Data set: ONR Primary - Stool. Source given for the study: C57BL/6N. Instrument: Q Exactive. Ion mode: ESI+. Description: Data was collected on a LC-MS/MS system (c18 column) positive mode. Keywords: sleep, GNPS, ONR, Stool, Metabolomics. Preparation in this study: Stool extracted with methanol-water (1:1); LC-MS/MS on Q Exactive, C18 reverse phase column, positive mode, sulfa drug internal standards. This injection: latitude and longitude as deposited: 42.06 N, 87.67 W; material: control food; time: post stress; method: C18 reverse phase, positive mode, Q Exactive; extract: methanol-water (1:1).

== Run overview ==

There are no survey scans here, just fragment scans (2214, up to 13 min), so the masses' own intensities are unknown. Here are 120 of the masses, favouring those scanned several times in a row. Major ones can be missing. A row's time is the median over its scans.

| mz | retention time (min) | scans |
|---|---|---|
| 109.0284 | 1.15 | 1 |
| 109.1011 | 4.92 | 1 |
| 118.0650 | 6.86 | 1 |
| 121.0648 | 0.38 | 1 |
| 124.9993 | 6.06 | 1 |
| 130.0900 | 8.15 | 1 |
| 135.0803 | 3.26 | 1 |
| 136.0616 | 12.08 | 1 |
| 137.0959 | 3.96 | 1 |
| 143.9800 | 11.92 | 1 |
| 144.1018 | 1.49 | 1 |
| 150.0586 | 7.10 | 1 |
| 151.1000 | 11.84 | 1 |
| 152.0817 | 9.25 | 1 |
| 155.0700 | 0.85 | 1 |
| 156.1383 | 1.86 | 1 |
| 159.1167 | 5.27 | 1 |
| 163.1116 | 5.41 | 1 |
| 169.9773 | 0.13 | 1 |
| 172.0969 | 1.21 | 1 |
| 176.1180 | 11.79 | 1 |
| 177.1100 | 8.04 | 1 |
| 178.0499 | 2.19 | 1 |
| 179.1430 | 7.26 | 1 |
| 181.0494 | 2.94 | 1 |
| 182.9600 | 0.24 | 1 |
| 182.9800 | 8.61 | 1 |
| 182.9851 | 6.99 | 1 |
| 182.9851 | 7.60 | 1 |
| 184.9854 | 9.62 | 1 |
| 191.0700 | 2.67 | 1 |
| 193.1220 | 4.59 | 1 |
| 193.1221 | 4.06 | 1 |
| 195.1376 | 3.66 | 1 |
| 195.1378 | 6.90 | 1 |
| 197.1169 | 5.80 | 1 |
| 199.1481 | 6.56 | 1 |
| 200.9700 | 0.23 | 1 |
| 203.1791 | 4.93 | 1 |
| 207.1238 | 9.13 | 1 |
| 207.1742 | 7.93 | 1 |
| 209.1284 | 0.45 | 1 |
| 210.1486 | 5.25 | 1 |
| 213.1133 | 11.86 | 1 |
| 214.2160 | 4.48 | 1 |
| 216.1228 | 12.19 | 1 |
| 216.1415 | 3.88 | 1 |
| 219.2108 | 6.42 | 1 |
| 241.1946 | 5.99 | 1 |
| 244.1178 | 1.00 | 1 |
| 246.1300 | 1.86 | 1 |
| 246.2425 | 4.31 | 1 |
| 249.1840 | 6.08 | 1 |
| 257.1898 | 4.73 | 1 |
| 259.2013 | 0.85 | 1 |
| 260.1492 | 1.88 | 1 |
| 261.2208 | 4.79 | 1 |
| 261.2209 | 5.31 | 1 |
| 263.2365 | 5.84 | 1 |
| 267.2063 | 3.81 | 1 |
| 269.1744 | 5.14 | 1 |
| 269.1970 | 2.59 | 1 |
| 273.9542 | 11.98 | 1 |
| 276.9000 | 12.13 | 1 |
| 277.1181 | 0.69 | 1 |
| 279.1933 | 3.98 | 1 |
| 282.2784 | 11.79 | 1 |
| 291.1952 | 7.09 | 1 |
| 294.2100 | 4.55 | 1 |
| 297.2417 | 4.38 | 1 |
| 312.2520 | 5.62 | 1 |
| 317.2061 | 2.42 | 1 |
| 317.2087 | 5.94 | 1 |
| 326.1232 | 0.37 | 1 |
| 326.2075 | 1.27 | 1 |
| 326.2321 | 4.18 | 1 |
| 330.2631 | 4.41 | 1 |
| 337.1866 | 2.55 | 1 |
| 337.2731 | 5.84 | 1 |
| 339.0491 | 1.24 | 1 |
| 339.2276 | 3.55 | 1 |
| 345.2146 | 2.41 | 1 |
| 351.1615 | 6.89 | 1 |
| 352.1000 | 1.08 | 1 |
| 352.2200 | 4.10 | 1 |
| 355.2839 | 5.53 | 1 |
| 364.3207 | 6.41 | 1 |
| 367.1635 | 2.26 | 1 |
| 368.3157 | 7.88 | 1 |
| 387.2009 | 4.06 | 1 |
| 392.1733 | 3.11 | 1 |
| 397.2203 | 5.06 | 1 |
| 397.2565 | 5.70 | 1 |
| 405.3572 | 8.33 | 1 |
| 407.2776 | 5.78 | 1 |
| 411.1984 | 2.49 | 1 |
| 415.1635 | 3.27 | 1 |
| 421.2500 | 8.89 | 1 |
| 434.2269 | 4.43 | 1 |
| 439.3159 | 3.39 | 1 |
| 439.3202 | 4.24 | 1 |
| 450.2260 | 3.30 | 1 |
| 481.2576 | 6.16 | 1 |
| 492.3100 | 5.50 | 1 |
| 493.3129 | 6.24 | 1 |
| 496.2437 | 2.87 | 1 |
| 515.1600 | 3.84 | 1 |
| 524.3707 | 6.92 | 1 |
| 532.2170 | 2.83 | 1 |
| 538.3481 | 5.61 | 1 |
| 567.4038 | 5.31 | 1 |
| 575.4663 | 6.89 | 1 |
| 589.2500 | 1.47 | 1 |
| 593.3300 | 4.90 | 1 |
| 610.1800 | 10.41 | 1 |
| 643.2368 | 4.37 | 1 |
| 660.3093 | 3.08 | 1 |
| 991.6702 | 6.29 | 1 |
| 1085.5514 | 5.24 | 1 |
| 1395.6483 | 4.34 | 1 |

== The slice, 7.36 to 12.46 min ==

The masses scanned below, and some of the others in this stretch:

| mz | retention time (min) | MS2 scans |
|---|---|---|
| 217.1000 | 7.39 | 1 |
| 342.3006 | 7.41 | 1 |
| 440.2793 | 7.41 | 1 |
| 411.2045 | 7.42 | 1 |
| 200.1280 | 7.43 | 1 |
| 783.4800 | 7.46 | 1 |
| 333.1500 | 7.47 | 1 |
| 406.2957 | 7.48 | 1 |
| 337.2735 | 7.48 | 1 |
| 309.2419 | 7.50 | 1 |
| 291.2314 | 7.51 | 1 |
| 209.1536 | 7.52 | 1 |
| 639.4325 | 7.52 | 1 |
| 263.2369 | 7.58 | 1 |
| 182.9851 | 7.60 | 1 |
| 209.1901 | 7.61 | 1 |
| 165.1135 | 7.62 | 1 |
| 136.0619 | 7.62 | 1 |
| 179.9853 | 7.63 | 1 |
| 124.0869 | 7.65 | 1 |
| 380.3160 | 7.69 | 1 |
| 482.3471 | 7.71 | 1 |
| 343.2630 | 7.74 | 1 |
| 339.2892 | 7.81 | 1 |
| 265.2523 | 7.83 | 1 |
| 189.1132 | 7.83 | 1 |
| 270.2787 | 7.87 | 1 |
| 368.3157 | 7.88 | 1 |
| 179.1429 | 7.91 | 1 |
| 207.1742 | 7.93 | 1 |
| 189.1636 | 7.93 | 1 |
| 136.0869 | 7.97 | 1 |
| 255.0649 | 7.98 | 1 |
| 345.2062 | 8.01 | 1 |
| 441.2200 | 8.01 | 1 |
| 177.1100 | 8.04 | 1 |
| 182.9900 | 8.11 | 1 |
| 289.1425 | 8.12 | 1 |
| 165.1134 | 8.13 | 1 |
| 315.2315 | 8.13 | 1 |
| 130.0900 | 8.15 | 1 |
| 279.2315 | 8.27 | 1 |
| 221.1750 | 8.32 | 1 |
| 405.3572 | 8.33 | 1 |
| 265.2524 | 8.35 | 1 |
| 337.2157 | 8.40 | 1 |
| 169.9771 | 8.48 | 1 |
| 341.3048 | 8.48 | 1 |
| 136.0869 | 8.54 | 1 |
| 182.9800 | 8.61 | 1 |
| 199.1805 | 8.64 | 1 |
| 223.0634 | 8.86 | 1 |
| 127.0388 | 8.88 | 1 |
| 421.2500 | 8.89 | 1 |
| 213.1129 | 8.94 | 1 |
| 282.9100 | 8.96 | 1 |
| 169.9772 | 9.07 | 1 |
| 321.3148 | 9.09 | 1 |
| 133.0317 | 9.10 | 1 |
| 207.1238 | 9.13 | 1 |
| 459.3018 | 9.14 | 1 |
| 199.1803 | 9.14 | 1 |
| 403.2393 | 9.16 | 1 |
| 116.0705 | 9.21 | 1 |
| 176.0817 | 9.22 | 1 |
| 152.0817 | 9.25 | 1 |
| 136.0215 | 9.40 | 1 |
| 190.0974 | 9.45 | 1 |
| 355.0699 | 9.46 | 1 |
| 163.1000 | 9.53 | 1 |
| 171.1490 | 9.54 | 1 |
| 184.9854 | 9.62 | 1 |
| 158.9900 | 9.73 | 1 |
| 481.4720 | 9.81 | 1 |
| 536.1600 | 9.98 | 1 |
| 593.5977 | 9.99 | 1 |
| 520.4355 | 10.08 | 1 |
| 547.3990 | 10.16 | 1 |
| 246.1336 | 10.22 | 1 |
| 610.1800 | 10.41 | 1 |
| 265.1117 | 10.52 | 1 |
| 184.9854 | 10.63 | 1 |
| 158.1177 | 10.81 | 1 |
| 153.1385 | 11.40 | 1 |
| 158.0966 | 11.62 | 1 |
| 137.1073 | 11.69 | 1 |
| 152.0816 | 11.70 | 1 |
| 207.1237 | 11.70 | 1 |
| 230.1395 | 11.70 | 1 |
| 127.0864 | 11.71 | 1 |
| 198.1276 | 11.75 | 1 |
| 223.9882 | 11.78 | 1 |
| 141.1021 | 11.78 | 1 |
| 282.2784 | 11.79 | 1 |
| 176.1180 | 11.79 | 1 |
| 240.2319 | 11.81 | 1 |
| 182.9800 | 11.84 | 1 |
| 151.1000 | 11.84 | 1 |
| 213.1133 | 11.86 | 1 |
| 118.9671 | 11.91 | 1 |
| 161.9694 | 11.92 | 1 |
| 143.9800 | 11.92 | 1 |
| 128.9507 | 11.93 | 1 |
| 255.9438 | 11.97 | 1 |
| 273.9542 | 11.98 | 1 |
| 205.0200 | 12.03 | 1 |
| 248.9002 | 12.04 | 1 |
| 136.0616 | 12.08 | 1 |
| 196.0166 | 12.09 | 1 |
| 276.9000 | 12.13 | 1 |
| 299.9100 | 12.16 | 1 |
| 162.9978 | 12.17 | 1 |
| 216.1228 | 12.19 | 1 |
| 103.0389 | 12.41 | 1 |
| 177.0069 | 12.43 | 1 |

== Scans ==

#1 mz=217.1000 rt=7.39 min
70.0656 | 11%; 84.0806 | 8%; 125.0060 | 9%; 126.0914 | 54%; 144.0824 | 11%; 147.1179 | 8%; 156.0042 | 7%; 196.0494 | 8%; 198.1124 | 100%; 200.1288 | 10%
By mass alone: 126.0914 C7H12NO+, 84.0806 C5H10N+, 70.0656 C4H8N+.

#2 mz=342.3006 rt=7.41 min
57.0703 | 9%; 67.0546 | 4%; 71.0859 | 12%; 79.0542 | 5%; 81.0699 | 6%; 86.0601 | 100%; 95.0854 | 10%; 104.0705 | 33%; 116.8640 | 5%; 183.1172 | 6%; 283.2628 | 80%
Tentative: GABA-C16:0 (C20H39NO3, [M+H]+), CCCCCCCCCCCCCCCC(=O)NCCCC(=O)O, or a close isomer. Could also be N-Stearoylglycine.
Peaks: 57.0703 C4H9+; 67.0546 C5H7+; 71.0859 C5H11+; 81.0699 C6H9+; 86.0601 C4H8NO+; 95.0854 C7H11+; 104.0705 C4H10NO2+

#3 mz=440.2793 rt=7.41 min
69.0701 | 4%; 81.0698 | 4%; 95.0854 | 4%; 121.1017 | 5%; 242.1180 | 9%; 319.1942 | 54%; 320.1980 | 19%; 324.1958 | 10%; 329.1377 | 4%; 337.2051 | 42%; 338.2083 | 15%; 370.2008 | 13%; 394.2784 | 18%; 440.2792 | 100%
Composition C27H38NO4+; not identified further. This ion alone may not settle the call. Confidence 0.95.
Peaks: 69.0701 C5H9+; 81.0698 C6H9+; 95.0854 C7H11+; 121.1017 C9H13+; 242.1180 C15H16NO2+ (C12H22O2 lost); 319.1942 C22H25NO+•; 324.1958 C21H26NO2+ (C6H12O2 lost); 337.2051 C22H27NO2+•; 370.2008 C22H28NO4+ (C5H10 lost); 440.2792 precursor

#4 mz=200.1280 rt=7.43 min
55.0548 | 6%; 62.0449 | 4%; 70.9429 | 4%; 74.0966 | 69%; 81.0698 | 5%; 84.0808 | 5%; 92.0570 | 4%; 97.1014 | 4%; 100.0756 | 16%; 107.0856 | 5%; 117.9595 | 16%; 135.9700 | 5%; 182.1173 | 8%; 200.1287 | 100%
Composition C10H18NO3+; not identified further. Confidence 1.00.
Peaks: 55.0548 C4H7+ (C6H11NO3 lost); 74.0966 C4H12N+ (C6H6O3 lost); 81.0698 C6H9+ (C4H9NO3 lost); 84.0808 C5H10N+ (C5H8O3 lost); 97.1014 C7H13+ (C3H5NO3 lost); 100.0756 C5H10NO+ (C5H8O2 lost); 107.0856 C8H11+ (C2H7NO3 lost); 182.1173 C10H16NO2+ (H2O lost); 200.1287 precursor

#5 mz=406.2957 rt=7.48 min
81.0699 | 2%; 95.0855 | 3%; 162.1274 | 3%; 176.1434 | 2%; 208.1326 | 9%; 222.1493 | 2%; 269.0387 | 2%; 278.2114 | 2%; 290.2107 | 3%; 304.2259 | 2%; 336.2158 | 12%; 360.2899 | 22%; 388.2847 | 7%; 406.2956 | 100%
Composition C24H40NO4+; not identified further. Confidence 0.99.
Peaks: 81.0699 C6H9+; 95.0855 C7H11+; 162.1274 C11H16N+; 176.1434 C12H18N+; 208.1326 C12H18NO2+ (C12H22O2 lost); 222.1493 C13H20NO2+ (C11H20O2 lost); 278.2114 C17H28NO2+ (C7H12O2 lost); 290.2107 C18H28NO2+ (C6H12O2 lost); 304.2259 C19H30NO2+ (C5H10O2 lost); 336.2158 C19H30NO4+ (C5H10 lost); 360.2899 C23H38NO2+ (CH2O2 lost); 388.2847 C24H38NO3+ (H2O lost); 406.2956 precursor

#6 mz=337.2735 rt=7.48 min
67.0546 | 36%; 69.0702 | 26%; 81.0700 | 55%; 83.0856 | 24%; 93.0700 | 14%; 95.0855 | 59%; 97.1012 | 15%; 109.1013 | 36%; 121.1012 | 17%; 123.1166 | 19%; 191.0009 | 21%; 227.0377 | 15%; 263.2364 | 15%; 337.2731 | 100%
Probably MG 18:2, C21H38O4, as [M+H-H2O]+. Confidence 0.89.
Peaks: 67.0546 C5H7+; 69.0702 C5H9+; 81.0700 C6H9+; 83.0856 C6H11+; 93.0700 C7H9+; 95.0855 C7H11+; 97.1012 C7H13+; 109.1013 C8H13+; 121.1012 C9H13+; 123.1166 C9H15+; 263.2364 C18H31O+ (C3H6O2 lost); 337.2731 precursor

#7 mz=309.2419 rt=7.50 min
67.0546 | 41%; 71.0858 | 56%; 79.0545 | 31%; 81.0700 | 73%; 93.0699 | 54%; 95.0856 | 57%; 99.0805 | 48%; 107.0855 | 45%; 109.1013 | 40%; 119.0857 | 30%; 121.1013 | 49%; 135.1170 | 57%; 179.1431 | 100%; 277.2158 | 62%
A weak lead: FA 18:3;O methyl ester, C19H32O3, [M+H]+. Confidence 0.64.
Peaks: 67.0546 C5H7+; 71.0858 C5H11+; 79.0545 C6H7+; 81.0700 C6H9+; 93.0699 C7H9+; 95.0856 C7H11+; 99.0805 C6H11O+; 107.0855 C8H11+; 109.1013 C8H13+; 119.0857 C9H11+ (C10H22O3 lost); 121.1013 C9H13+ (C10H20O3 lost); 135.1170 C10H15+ (C9H18O3 lost); 179.1431 C12H19O+ (C7H14O2 lost); 277.2158 C18H29O2+ (CH4O lost)

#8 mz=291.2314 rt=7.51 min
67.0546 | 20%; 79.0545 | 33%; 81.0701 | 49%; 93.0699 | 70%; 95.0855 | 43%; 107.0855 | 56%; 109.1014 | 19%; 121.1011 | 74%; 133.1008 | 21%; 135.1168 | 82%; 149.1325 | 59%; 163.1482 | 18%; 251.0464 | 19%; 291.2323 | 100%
Appears at about the same time as scan 7, and together they fit one molecule, C19H32O3, as [M+H]+ there and [M+H-H2O]+ here. The ion is then C19H31O2+.
Peaks: 67.0546 C5H7+; 79.0545 C6H7+; 81.0701 C6H9+; 93.0699 C7H9+ (C12H22O2 lost); 95.0855 C7H11+ (C12H20O2 lost); 107.0855 C8H11+ (C11H20O2 lost); 109.1014 C8H13+ (C11H18O2 lost); 121.1011 C9H13+ (C10H18O2 lost); 133.1008 C10H13+ (C9H18O2 lost); 135.1168 C10H15+ (C9H16O2 lost); 149.1325 C11H17+ (C8H14O2 lost); 163.1482 C12H19+ (C7H12O2 lost); 291.2323 precursor

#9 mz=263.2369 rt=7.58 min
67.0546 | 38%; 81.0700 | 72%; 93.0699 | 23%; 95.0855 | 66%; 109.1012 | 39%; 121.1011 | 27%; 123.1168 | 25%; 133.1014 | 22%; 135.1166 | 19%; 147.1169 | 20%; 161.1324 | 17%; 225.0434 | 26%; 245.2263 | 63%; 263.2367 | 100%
Composition C18H31O+; not identified further. Confidence 1.00. Likely class: Fatty Acyls.
Peaks: 67.0546 C5H7+ (C13H24O lost); 81.0700 C6H9+ (C12H22O lost); 93.0699 C7H9+ (C11H22O lost); 95.0855 C7H11+ (C11H20O lost); 109.1012 C8H13+ (C10H18O lost); 121.1011 C9H13+ (C9H18O lost); 123.1168 C9H15+ (C9H16O lost); 133.1014 C10H13+ (C8H18O lost); 135.1166 C10H15+ (C8H16O lost); 147.1169 C11H15+ (C7H16O lost); 161.1324 C12H17+ (C6H14O lost); 245.2263 C18H29+ (H2O lost); 263.2367 precursor

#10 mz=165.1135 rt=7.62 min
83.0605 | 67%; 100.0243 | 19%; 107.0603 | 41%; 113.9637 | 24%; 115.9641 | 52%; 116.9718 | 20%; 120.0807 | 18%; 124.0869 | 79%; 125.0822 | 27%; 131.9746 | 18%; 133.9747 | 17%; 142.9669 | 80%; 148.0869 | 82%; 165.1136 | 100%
Composition C8H13N4+; not identified further. Confidence 1.00.
Peaks: 83.0605 C4H7N2+ (C4H6N2 lost); 107.0603 C6H7N2+ (C2H6N2 lost); 124.0869 C6H10N3+ (C2H3N lost); 125.0822 C5H9N4+ (C3H4 lost); 148.0869 C8H10N3+ (NH3 lost); 165.1136 precursor

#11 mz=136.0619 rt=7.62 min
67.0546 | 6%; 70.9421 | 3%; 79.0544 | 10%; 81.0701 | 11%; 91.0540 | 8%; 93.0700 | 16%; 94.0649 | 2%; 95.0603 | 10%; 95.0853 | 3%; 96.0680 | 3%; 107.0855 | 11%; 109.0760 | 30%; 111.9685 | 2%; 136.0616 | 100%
Ion formula probably C5H6N5+. The call may need more than this one scan.

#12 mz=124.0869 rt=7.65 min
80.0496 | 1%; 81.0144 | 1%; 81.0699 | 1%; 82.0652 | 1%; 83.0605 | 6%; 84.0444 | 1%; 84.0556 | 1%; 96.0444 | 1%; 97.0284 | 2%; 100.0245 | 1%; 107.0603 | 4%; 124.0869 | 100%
Composition C6H10N3+; not identified further. Confidence 1.00. Likely class: Diazines.
Peaks: 80.0496 C5H6N+ (CH4N2 lost); 82.0652 C5H8N+ (CH2N2 lost); 83.0605 C4H7N2+ (C2H3N lost); 84.0556 C3H6N3+ (C3H4 lost); 107.0603 C6H7N2+ (NH3 lost); 124.0869 precursor

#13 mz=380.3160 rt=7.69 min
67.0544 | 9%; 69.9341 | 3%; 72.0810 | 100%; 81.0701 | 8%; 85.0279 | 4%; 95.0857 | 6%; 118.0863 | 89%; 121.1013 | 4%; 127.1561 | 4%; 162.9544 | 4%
Ion C23H42NO3+, likely [M+H]+ of C23H41NO3; structure open. Confidence 0.96. Likely class: Carboxylic acids and derivatives.
Peaks: 67.0544 C5H7+; 72.0810 C4H10N+; 81.0701 C6H9+; 85.0279 C4H5O2+; 95.0857 C7H11+; 118.0863 C5H12NO2+; 121.1013 C9H13+

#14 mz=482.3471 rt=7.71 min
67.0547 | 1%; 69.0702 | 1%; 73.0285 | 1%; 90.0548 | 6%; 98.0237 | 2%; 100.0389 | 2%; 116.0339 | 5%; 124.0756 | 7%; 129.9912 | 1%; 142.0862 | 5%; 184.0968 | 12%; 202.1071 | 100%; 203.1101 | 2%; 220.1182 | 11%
Composition C27H48NO6+; not identified further. Confidence 0.99.
Peaks: 90.0548 C3H8NO2+; 116.0339 C4H6NO3+; 124.0756 C7H10NO+; 142.0862 C7H12NO2+; 184.0968 C9H14NO3+; 202.1071 C9H16NO4+; 220.1182 C9H18NO5+

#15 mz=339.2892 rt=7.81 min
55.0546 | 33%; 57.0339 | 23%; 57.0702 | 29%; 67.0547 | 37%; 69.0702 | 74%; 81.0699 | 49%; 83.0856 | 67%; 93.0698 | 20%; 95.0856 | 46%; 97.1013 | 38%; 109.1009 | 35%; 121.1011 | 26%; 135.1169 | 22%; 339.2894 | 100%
Ion C21H39O3+, likely [M+H-H2O]+ of C21H40O4; structure open. Confidence 0.98. Likely class: Glycerolipids.
Peaks: 55.0546 C4H7+; 57.0339 C3H5O+; 57.0702 C4H9+; 67.0547 C5H7+; 69.0702 C5H9+; 81.0699 C6H9+; 83.0856 C6H11+; 93.0698 C7H9+; 95.0856 C7H11+; 97.1013 C7H13+; 109.1009 C8H13+; 121.1011 C9H13+; 135.1169 C10H15+; 339.2894 precursor

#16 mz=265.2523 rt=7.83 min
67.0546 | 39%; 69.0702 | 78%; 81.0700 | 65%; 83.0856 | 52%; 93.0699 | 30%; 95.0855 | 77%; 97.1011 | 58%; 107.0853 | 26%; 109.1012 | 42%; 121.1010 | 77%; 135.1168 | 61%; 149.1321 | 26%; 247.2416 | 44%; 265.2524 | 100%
Composition C18H33O+; not identified further. Confidence 1.00. Likely class: Fatty Acyls.
Peaks: 67.0546 C5H7+ (C13H26O lost); 69.0702 C5H9+ (C13H24O lost); 81.0700 C6H9+ (C12H24O lost); 83.0856 C6H11+ (C12H22O lost); 93.0699 C7H9+ (C11H24O lost); 95.0855 C7H11+ (C11H22O lost); 97.1011 C7H13+ (C11H20O lost); 107.0853 C8H11+ (C10H22O lost); 109.1012 C8H13+ (C10H20O lost); 121.1010 C9H13+ (C9H20O lost); 135.1168 C10H15+ (C8H18O lost); 149.1321 C11H17+ (C7H16O lost); 247.2416 C18H31+ (H2O lost); 265.2524 precursor

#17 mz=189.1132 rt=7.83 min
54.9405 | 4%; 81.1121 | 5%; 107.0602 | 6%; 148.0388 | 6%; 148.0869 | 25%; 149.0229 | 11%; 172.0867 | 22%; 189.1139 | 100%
Composition C10H13N4+; not identified further. Confidence 1.00.
Peaks: 107.0602 C6H7N2+ (C4H6N2 lost); 148.0869 C8H10N3+ (C2H3N lost); 172.0867 C10H10N3+ (NH3 lost); 189.1139 precursor

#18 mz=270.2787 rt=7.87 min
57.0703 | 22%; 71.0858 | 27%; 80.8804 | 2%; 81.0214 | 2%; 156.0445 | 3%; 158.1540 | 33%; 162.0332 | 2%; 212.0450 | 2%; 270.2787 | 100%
Ion C17H36NO+, likely [M+H]+ of C17H35NO; structure open. Confidence 0.97.
Peaks: 57.0703 C4H9+; 71.0858 C5H11+ (C12H25NO lost); 158.1540 C9H20NO+ (C8H16 lost); 270.2787 precursor
Chance of each structure for C17H35NO [M+H]+: N,N-bis(2-ethylhexyl)formamide, CCCCC(CC)CN(C=O)CC(CC)CCCC, p=28%; N,N-dioctylformamide, CCCCCCCCN(C=O)CCCCCCCC, p=6%; N-octylnonanamide, CCCCCCCCNC(=O)CCCCCCCC, p=4%; not listed, p=62%

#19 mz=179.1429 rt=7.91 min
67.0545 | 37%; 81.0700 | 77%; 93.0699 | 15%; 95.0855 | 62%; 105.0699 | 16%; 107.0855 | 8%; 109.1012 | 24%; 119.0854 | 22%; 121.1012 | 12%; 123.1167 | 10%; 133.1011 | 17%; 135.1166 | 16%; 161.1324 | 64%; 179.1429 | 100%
Composition C12H19O+; not identified further. Confidence 1.00.
Peaks: 67.0545 C5H7+ (C7H12O lost); 81.0700 C6H9+ (C6H10O lost); 93.0699 C7H9+ (C5H10O lost); 95.0855 C7H11+ (C5H8O lost); 105.0699 C8H9+ (C4H10O lost); 107.0855 C8H11+ (C4H8O lost); 109.1012 C8H13+ (C4H6O lost); 119.0854 C9H11+ (C3H8O lost); 121.1012 C9H13+ (C3H6O lost); 123.1167 C9H15+ (C3H4O lost); 133.1011 C10H13+ (C2H6O lost); 135.1166 C10H15+ (C2H4O lost); 161.1324 C12H17+ (H2O lost); 179.1429 precursor

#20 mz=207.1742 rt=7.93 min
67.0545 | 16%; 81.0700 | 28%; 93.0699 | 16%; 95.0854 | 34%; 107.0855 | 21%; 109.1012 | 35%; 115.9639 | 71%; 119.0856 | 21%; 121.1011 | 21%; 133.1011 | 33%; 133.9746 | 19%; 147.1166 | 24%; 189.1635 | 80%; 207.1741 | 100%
Composition C14H23O+; not identified further. Confidence 1.00.
Peaks: 67.0545 C5H7+ (C9H16O lost); 81.0700 C6H9+ (C8H14O lost); 93.0699 C7H9+ (C7H14O lost); 95.0854 C7H11+ (C7H12O lost); 107.0855 C8H11+ (C6H12O lost); 109.1012 C8H13+ (C6H10O lost); 119.0856 C9H11+ (C5H12O lost); 121.1011 C9H13+ (C5H10O lost); 133.1011 C10H13+ (C4H10O lost); 147.1166 C11H15+ (C3H8O lost); 189.1635 C14H21+ (H2O lost); 207.1741 precursor

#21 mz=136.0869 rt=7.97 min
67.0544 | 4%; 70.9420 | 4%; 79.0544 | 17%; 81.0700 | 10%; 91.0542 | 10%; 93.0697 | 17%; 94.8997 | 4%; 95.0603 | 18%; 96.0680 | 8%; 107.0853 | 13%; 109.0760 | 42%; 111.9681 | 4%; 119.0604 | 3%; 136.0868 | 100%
Composition C7H10N3+; not identified further. Confidence 1.00.
Peaks: 67.0544 C5H7+ (C2H3N3 lost); 79.0544 C6H7+ (CH3N3 lost); 81.0700 C6H9+ (CHN3 lost); 95.0603 C5H7N2+ (C2H3N lost); 109.0760 C6H9N2+ (HCN lost); 119.0604 C7H7N2+ (NH3 lost); 136.0868 precursor

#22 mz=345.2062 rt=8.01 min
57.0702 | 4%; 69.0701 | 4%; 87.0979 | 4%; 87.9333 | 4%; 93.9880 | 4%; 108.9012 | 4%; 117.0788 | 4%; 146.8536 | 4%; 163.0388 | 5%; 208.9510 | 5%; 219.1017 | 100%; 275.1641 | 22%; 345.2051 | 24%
Composition C21H29O4+; not identified further. Confidence 0.96.
Peaks: 69.0701 C5H9+; 163.0388 C9H7O3+ (C12H22O lost); 219.1017 C13H15O3+ (C8H14O lost); 275.1641 C17H23O3+ (C4H6O lost); 345.2051 precursor

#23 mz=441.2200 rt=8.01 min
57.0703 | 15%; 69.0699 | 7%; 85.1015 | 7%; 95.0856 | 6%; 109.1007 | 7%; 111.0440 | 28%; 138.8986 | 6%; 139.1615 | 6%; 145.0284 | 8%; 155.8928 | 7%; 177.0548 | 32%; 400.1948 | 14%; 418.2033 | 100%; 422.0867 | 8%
By mass alone: 111.0440 C6H7O2+, 109.1007 C8H13+, 95.0856 C7H11+, 85.1015 C6H13+, 69.0699 C5H9+, 57.0703 C4H9+.

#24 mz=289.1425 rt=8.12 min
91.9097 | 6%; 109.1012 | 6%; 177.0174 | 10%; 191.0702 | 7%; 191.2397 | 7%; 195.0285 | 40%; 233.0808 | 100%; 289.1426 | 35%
Composition C17H21O4+; not identified further. Confidence 0.97.
Peaks: 109.1012 C8H13+ (C9H8O4 lost); 177.0174 C9H5O4+ (C8H16 lost); 191.0702 C11H11O3+ (C6H10O lost); 233.0808 C13H13O4+ (C4H8 lost); 289.1426 precursor
Chance of each structure for C17H20O4 [M+H]+: CC(C)=CCc1cc(C(=O)O)cc(C(=O)C=C(C)C)c1O, p=41%; CC(C)=CCc1cc(C(=O)O)cc2c1OC(C)(C)CC2=O, p=15%; not listed, p=44%

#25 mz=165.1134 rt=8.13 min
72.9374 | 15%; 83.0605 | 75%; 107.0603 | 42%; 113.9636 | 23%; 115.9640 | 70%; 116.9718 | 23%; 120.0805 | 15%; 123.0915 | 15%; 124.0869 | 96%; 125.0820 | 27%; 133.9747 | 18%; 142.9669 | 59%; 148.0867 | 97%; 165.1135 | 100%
Composition C8H13N4+; not identified further. Confidence 1.00.
Peaks: 83.0605 C4H7N2+ (C4H6N2 lost); 107.0603 C6H7N2+ (C2H6N2 lost); 123.0915 C7H11N2+ (CH2N2 lost); 124.0869 C6H10N3+ (C2H3N lost); 125.0820 C5H9N4+ (C3H4 lost); 148.0867 C8H10N3+ (NH3 lost); 165.1135 precursor

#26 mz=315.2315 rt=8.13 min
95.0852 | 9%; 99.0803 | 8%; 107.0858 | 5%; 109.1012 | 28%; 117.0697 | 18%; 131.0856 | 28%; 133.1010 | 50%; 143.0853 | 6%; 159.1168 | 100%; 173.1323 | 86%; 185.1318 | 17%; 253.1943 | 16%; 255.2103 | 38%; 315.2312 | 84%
Ion C21H31O2+, likely [M+H]+ of C21H30O2; structure open. Confidence 0.97. Likely class: Prenol lipids.
Peaks: 95.0852 C7H11+; 99.0803 C6H11O+; 107.0858 C8H11+; 109.1012 C8H13+; 117.0697 C9H9+ (C12H22O2 lost); 131.0856 C10H11+ (C11H20O2 lost); 133.1010 C10H13+ (C11H18O2 lost); 143.0853 C11H11+ (C10H20O2 lost); 159.1168 C12H15+ (C9H16O2 lost); 173.1323 C13H17+ (C8H14O2 lost); 185.1318 C14H17+ (C7H14O2 lost); 253.1943 C19H25+ (C2H6O2 lost); 255.2103 C19H27+ (C2H4O2 lost); 315.2312 precursor
Chance of each structure for C21H30O2 [M+H]+: Methyl dehydroabietate, COC(=O)C1(C)CCCC2(C)c3ccc(C(C)C)cc3CCC12, p=45%; not listed, p=55%

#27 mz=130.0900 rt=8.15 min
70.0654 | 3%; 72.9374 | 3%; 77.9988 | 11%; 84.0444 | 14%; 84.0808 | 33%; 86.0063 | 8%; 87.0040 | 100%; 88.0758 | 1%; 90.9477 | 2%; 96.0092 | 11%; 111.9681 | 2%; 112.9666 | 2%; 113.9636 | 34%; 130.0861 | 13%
Unassigned.

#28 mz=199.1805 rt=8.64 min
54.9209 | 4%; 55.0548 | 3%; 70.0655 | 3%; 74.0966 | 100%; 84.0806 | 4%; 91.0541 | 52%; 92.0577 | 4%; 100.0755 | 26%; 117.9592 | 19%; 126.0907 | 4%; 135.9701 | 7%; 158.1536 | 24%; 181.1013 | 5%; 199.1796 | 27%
Ion C11H23N2O+, likely [M+H]+ of C11H22N2O; structure open. Confidence 0.94. Likely class: Organic carbonic acids and derivatives.
Peaks: 74.0966 C4H12N+ (C7H11NO lost); 91.0541 C7H7+; 100.0755 C5H10NO+ (C6H13N lost); 158.1536 C9H20NO+ (C2H3N lost); 199.1796 precursor
Chance of each structure for C11H22N2O [M+H]+: 3-cyclohexyl-1,1-diethylurea, CCN(CC)C(=O)NC1CCCCC1, p=38%; not listed, p=62%

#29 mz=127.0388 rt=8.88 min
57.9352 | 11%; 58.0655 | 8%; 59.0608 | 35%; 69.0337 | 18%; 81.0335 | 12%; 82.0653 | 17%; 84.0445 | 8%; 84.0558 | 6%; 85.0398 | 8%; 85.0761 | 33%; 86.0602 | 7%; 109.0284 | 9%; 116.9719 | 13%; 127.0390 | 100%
Ion formula probably C6H7O3+.

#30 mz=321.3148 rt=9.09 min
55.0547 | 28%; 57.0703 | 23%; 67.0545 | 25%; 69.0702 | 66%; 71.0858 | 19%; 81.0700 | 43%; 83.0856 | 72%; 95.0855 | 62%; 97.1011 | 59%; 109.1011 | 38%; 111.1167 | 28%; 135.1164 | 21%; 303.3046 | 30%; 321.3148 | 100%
Composition C22H41O+; not identified further. Confidence 1.00.
Peaks: 55.0547 C4H7+; 57.0703 C4H9+; 67.0545 C5H7+; 69.0702 C5H9+; 71.0858 C5H11+; 81.0700 C6H9+; 83.0856 C6H11+; 95.0855 C7H11+; 97.1011 C7H13+; 109.1011 C8H13+; 111.1167 C8H15+; 135.1164 C10H15+ (C12H26O lost); 303.3046 C22H39+ (H2O lost); 321.3148 precursor

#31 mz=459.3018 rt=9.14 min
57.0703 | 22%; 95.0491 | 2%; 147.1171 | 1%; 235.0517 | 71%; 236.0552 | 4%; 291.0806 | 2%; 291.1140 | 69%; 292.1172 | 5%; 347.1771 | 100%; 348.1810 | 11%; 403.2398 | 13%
Ion C28H44O3P+, likely [M+H]+ of C28H43O3P; structure open. Confidence 0.91. Likely class: Benzene and substituted derivatives.
Peaks: 57.0703 C4H9+; 235.0517 C12H12O3P+; 291.1140 C16H20O3P+ (C12H24 lost); 347.1771 C20H28O3P+ (C8H16 lost); 403.2398 C24H36O3P+ (C4H8 lost)
Chance of each structure for C28H43O3P [M+H]+: bis(2,4-ditert-butylphenyl) hydrogen phosphite, CC(C)(C)c1ccc(OP(O)Oc2ccc(C(C)(C)C)cc2C(C)(C)C)c(C(C)(C)C)c1, p=49%; bis(3,5-ditert-butylphenyl) hydrogen phosphite, CC(C)(C)c1cc(OP(O)Oc2cc(C(C)(C)C)cc(C(C)(C)C)c2)cc(C(C)(C)C)c1, p=3%; bis(3,4-ditert-butylphenyl) hydrogen phosphite, CC(C)(C)c1ccc(OP(O)Oc2ccc(C(C)(C)C)c(C(C)(C)C)c2)cc1C(C)(C)C, p=3%; not listed, p=45%

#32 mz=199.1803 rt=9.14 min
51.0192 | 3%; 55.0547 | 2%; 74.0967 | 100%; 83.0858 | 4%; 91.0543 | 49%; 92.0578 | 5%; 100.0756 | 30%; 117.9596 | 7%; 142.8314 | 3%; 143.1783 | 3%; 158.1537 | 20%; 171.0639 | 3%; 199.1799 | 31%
Ion C11H23N2O+, likely [M+H]+ of C11H22N2O; structure open. Confidence 0.93. Likely class: Organic carbonic acids and derivatives.
Peaks: 74.0967 C4H12N+ (C7H11NO lost); 91.0543 C7H7+; 100.0756 C5H10NO+ (C6H13N lost); 158.1537 C9H20NO+ (C2H3N lost); 199.1799 precursor
Chance of each structure for C11H22N2O [M+H]+: 3-cyclohexyl-1,1-diethylurea, CCN(CC)C(=O)NC1CCCCC1, p=38%; not listed, p=62%

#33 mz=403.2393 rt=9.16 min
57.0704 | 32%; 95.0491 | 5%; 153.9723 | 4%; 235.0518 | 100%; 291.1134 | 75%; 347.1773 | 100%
Ion C24H36O3P+, likely [M+H]+ of C24H35O3P; structure open. Confidence 0.97. Likely class: Benzene and substituted derivatives.
Peaks: 57.0704 C4H9+; 235.0518 C12H12O3P+ (C12H24 lost); 291.1134 C16H20O3P+ (C8H16 lost); 347.1773 C20H28O3P+ (C4H8 lost)
Chance of each structure for C24H35O3P [M+H]+: CC(C)(C)c1ccc(OP(O)Oc2ccc(C(C)(C)C)cc2C(C)(C)C)cc1, p=12%; CC(C)(C)c1ccc(OP(O)Oc2ccccc2C(C)(C)C)c(C(C)(C)C)c1, p=9%; CCCCOP(Oc1ccc(C(C)(C)C)cc1)Oc1ccc(C(C)(C)C)cc1 (in silico), p=4%; not listed, p=75%

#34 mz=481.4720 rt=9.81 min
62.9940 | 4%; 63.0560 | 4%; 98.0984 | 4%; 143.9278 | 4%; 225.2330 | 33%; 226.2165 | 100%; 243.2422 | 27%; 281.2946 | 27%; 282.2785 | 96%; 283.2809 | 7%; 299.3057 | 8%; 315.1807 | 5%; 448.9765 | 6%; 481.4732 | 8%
Ion C30H61N2O2+, likely [M+H]+ of C30H60N2O2; structure open. Confidence 0.95.
Peaks: 225.2330 C14H29N2+; 226.2165 C14H28NO+; 243.2422 C14H31N2O+; 281.2946 C18H37N2+; 282.2785 C18H36NO+ (C12H25NO lost); 299.3057 C18H39N2O+ (C12H22O lost); 481.4732 precursor
Chance of each structure for C30H60N2O2 [M+H]+: CCCCCCCCCCCCCCCC(=O)NCCNC(=O)CCCCCCCCCCC (in silico), p=18%; not listed, p=82%

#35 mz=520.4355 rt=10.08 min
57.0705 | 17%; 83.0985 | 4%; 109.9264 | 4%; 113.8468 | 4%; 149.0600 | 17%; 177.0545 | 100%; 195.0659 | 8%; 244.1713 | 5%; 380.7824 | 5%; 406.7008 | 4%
Ion C32H58NO4+, likely [M+NH4]+ of C32H54O4; structure open. Confidence 0.97.
Peaks: 57.0705 C4H9+; 149.0600 C9H9O2+; 177.0545 C10H9O3+; 195.0659 C10H11O4+

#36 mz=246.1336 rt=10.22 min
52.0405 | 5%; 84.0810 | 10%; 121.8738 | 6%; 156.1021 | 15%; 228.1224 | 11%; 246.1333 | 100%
Ion C11H20NO5+, likely [M+H]+ of C11H19NO5; structure open. Confidence 0.87.
Peaks: 84.0810 C5H10N+ (C6H10O5 lost); 156.1021 C8H14NO2+ (C3H6O3 lost); 228.1224 C11H18NO4+ (H2O lost); 246.1333 precursor
Chance of each structure for C11H19NO5 [M+H]+: [6-(1,3-dioxolan-2-yl)piperidin-2-yl] ethyl carbonate, CCOC(=O)OC1CCCC(C2OCCO2)N1, p=9%; CC(=O)NC1C(C(C)C)OC2(CO)OC1C2O, p=6%; CCOC(=O)OC(C)OC(=O)C1CCCN1C, p=4%; not listed, p=81%

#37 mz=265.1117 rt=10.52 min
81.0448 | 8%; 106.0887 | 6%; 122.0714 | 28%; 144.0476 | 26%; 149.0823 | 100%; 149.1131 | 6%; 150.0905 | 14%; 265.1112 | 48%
[M]+ of C12H17N4OS, probably Thiamine, Cc1ncc(C[n+]2csc(CCO)c2C)c(N)n1. Confidence 0.80. Likely class: Diazines.
Peaks: 81.0448 C4H5N2+ (C8H12N2OS lost); 122.0714 C6H8N3+ from *Cc1cnc(C)nc1N; 144.0476 C6H10NOS+ (C6H7N3 lost); 149.0823 C7H9N4+ (C5H8OS lost); 150.0905 C9H12NO+ (C3H5N3S lost); 265.1112 precursor
Chance of each structure: Thiamine, Cc1ncc(C[n+]2csc(CCO)c2C)c(N)n1 as [M]+, p=80%; Cc1nc(N)cc(C[n+]2csc(CCO)c2C)n1 as [M]+, p=7%; CC1=C(CCO)SC2Nc3nc(C)ncc3CN12 as [M+H]+, p=4%; not listed, p=9%

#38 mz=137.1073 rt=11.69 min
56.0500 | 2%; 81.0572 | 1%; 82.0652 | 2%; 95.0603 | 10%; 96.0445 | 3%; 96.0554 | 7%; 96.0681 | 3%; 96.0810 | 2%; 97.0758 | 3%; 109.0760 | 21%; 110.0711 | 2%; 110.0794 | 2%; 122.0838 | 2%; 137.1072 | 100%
Composition C8H13N2+; not identified further. Confidence 0.98.
Peaks: 56.0500 C3H6N+ (C5H7N lost); 82.0652 C5H8N+ (C3H5N lost); 95.0603 C5H7N2+ (C3H6 lost); 96.0810 C6H10N+ (C2H3N lost); 97.0758 C5H9N2+ (C3H4 lost); 109.0760 C6H9N2+ (C2H4 lost); 137.1072 precursor

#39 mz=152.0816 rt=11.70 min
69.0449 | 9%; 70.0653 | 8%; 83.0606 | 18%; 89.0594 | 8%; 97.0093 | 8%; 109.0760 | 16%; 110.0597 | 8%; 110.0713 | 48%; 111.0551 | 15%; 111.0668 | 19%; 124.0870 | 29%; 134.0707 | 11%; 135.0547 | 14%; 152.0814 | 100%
Composition C7H10N3O+; not identified further. Confidence 1.00.
Peaks: 69.0449 C3H5N2+ (C4H5NO lost); 70.0653 C4H8N+ (C3H2N2O lost); 83.0606 C4H7N2+ (C3H3NO lost); 109.0760 C6H9N2+ (HNCO lost); 110.0597 C6H8NO+ (CH2N2 lost); 110.0713 C5H8N3+ (C2H2O lost); 111.0551 C5H7N2O+ (C2H3N lost); 124.0870 C6H10N3+ (CO lost); 134.0707 C7H8N3+ (H2O lost); 135.0547 C7H7N2O+ (NH3 lost); 152.0814 precursor

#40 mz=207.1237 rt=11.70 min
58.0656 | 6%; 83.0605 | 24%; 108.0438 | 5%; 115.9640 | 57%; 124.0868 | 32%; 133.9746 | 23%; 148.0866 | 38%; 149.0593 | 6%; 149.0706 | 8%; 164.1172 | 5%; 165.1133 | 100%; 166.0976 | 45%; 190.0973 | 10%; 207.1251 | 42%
Composition C10H15N4O+; not identified further. Confidence 0.95.
Peaks: 58.0656 C3H8N+ (C7H7N3O lost); 83.0605 C4H7N2+ (C6H8N2O lost); 108.0438 C6H6NO+ (C4H9N3 lost); 124.0868 C6H10N3+ (C4H5NO lost); 148.0866 C8H10N3+ (C2H5NO lost); 149.0706 C8H9N2O+ (C2H6N2 lost); 164.1172 C9H14N3+ (HNCO lost); 165.1133 C8H13N4+ (C2H2O lost); 166.0976 C8H12N3O+ (C2H3N lost); 190.0973 C10H12N3O+ (NH3 lost); 207.1251 precursor

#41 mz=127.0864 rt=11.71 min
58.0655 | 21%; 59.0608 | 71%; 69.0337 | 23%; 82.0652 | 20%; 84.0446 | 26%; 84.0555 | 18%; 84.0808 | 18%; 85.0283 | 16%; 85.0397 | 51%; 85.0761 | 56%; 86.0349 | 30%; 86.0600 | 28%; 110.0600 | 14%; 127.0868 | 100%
Composition C6H11N2O+; not identified further. Confidence 1.00.
Peaks: 58.0655 C3H8N+ (C3H3NO lost); 59.0608 C2H7N2+ (C4H4O lost); 69.0337 C4H5O+ (C2H6N2 lost); 82.0652 C5H8N+ (CH3NO lost); 84.0446 C4H6NO+ (C2H5N lost); 84.0808 C5H10N+ (HNCO lost); 85.0397 C3H5N2O+ (C3H6 lost); 85.0761 C4H9N2+ (C2H2O lost); 86.0600 C4H8NO+ (C2H3N lost); 110.0600 C6H8NO+ (NH3 lost); 127.0868 precursor

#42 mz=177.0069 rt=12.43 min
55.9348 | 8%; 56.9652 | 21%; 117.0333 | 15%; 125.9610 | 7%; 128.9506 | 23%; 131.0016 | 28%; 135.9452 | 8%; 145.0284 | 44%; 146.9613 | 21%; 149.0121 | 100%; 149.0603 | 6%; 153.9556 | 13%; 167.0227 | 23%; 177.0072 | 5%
Probably not a sample metabolite as such: calcium adduct ion, CaC4H9O5+. Confidence 0.82.

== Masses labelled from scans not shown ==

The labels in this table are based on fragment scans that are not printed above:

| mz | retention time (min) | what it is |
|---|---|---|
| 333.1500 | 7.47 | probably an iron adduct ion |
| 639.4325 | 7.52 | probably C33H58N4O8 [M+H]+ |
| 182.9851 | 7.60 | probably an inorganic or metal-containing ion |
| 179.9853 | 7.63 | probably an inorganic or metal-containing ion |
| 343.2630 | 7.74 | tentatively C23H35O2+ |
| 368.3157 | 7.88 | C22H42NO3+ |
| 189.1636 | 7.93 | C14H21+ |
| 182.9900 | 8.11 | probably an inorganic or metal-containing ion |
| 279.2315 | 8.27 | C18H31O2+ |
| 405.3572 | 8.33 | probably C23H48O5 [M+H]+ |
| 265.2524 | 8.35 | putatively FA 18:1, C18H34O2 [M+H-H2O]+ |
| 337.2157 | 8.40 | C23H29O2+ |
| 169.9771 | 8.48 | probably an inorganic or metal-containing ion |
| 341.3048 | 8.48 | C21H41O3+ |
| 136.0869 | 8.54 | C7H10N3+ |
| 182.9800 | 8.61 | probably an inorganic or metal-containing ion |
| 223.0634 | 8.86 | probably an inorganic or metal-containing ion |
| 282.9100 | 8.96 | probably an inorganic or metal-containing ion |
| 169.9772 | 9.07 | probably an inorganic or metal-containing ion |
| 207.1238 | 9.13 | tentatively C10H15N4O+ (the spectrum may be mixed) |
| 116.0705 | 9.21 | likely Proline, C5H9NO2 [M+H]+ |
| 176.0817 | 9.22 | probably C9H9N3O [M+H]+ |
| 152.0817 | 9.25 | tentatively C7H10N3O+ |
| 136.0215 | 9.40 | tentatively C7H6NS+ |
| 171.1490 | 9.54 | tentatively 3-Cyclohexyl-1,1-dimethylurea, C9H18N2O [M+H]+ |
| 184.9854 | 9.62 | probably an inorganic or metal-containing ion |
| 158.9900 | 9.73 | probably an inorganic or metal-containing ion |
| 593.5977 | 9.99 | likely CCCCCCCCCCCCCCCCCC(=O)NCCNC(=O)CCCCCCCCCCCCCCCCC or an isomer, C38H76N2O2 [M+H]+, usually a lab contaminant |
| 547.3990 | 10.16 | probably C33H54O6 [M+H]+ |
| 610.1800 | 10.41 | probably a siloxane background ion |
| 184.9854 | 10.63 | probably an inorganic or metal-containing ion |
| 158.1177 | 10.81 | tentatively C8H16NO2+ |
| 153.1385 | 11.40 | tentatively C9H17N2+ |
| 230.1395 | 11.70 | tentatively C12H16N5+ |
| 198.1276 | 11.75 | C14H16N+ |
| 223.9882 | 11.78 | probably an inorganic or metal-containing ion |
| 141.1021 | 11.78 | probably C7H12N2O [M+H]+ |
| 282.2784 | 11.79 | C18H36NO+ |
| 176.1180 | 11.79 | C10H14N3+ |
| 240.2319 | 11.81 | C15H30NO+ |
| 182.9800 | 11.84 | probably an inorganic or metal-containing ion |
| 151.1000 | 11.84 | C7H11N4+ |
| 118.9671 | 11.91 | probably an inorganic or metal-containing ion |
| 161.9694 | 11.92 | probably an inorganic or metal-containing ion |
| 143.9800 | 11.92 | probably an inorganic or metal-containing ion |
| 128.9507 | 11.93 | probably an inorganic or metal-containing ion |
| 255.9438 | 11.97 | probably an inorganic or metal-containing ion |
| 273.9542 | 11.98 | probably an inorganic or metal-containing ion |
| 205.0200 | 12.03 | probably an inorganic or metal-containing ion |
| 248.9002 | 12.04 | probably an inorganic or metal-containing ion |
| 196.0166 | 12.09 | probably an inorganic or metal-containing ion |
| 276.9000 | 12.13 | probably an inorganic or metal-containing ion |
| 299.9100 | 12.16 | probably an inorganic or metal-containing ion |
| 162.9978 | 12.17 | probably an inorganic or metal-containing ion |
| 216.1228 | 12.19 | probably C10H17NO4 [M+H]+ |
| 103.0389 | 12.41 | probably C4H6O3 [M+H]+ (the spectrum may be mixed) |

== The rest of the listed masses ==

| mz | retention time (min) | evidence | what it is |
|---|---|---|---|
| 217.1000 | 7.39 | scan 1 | unknown |
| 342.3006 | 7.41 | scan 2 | tentatively GABA-C16:0 or an isomer, C20H39NO3 [M+H]+ |
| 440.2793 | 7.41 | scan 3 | probably C27H38NO4+ |
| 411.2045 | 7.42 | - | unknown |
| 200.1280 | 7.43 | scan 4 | C10H18NO3+ |
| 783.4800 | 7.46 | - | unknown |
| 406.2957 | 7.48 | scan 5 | C24H40NO4+ |
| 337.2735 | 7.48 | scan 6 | likely MG 18:2, C21H38O4 [M+H-H2O]+ |
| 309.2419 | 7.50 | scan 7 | tentatively FA 18:3;O methyl ester, C19H32O3 [M+H]+ |
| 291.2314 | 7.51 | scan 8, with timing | probably [M+H-H2O]+ of the molecule that gives 309.2419 (tentatively FA 18:3;O methyl ester) |
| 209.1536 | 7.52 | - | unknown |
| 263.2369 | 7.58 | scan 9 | C18H31O+ |
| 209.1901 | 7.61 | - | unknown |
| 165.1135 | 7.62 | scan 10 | C8H13N4+ |
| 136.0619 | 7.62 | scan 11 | tentatively C5H6N5+ |
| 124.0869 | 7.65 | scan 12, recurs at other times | C6H10N3+ (perhaps background, or a peak's tail) |
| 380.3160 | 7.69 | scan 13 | probably C23H41NO3 [M+H]+ |
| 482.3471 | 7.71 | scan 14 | C27H48NO6+ |
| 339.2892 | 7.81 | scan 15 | probably C21H40O4 [M+H-H2O]+ |
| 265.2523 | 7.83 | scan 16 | C18H33O+ |
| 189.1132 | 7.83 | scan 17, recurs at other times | C10H13N4+ (perhaps background, or a peak's tail) |
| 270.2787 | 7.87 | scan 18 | probably C17H35NO [M+H]+ |
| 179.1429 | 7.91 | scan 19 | C12H19O+ |
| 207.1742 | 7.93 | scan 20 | C14H23O+ |
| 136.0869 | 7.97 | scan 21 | C7H10N3+ |
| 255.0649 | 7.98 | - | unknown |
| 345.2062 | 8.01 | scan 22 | C21H29O4+ |
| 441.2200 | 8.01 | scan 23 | unknown |
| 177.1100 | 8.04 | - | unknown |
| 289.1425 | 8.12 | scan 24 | C17H21O4+ |
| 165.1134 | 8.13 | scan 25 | C8H13N4+ |
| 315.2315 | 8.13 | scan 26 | probably C21H30O2 [M+H]+ |
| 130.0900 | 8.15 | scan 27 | unknown |
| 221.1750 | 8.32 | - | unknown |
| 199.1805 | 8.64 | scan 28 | probably C11H22N2O [M+H]+ |
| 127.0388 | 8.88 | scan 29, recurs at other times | tentatively C6H7O3+ (perhaps background, or a peak's tail) |
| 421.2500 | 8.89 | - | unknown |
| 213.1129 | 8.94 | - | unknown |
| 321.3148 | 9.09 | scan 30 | C22H41O+ |
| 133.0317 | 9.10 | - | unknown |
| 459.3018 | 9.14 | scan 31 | probably C28H43O3P [M+H]+ |
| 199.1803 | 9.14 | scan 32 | probably C11H22N2O [M+H]+ |
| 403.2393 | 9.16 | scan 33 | probably C24H35O3P [M+H]+ |
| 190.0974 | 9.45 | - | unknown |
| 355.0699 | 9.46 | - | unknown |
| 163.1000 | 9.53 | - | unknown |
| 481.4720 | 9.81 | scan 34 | probably C30H60N2O2 [M+H]+ |
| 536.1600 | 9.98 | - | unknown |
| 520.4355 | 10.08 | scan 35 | probably C32H54O4 [M+NH4]+ |
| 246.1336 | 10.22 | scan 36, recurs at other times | probably C11H19NO5 [M+H]+ (perhaps background, or a peak's tail) |
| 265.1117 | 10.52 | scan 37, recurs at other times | likely Thiamine, C12H17N4OS [M]+ (perhaps background, or a peak's tail) |
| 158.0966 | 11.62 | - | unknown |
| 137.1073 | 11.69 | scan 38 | C8H13N2+ |
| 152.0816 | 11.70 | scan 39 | C7H10N3O+ |
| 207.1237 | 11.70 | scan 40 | C10H15N4O+ |
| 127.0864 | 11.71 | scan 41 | C6H11N2O+ |
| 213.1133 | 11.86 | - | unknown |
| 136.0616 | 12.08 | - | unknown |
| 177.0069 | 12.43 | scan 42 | probably a calcium adduct ion |

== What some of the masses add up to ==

- At 7.50 min, 2 masses probably come from one molecule, tentatively FA 18:3;O methyl ester (C19H32O3): 309.2419 [M+H]+ and 291.2314 [M+H-H2O]+.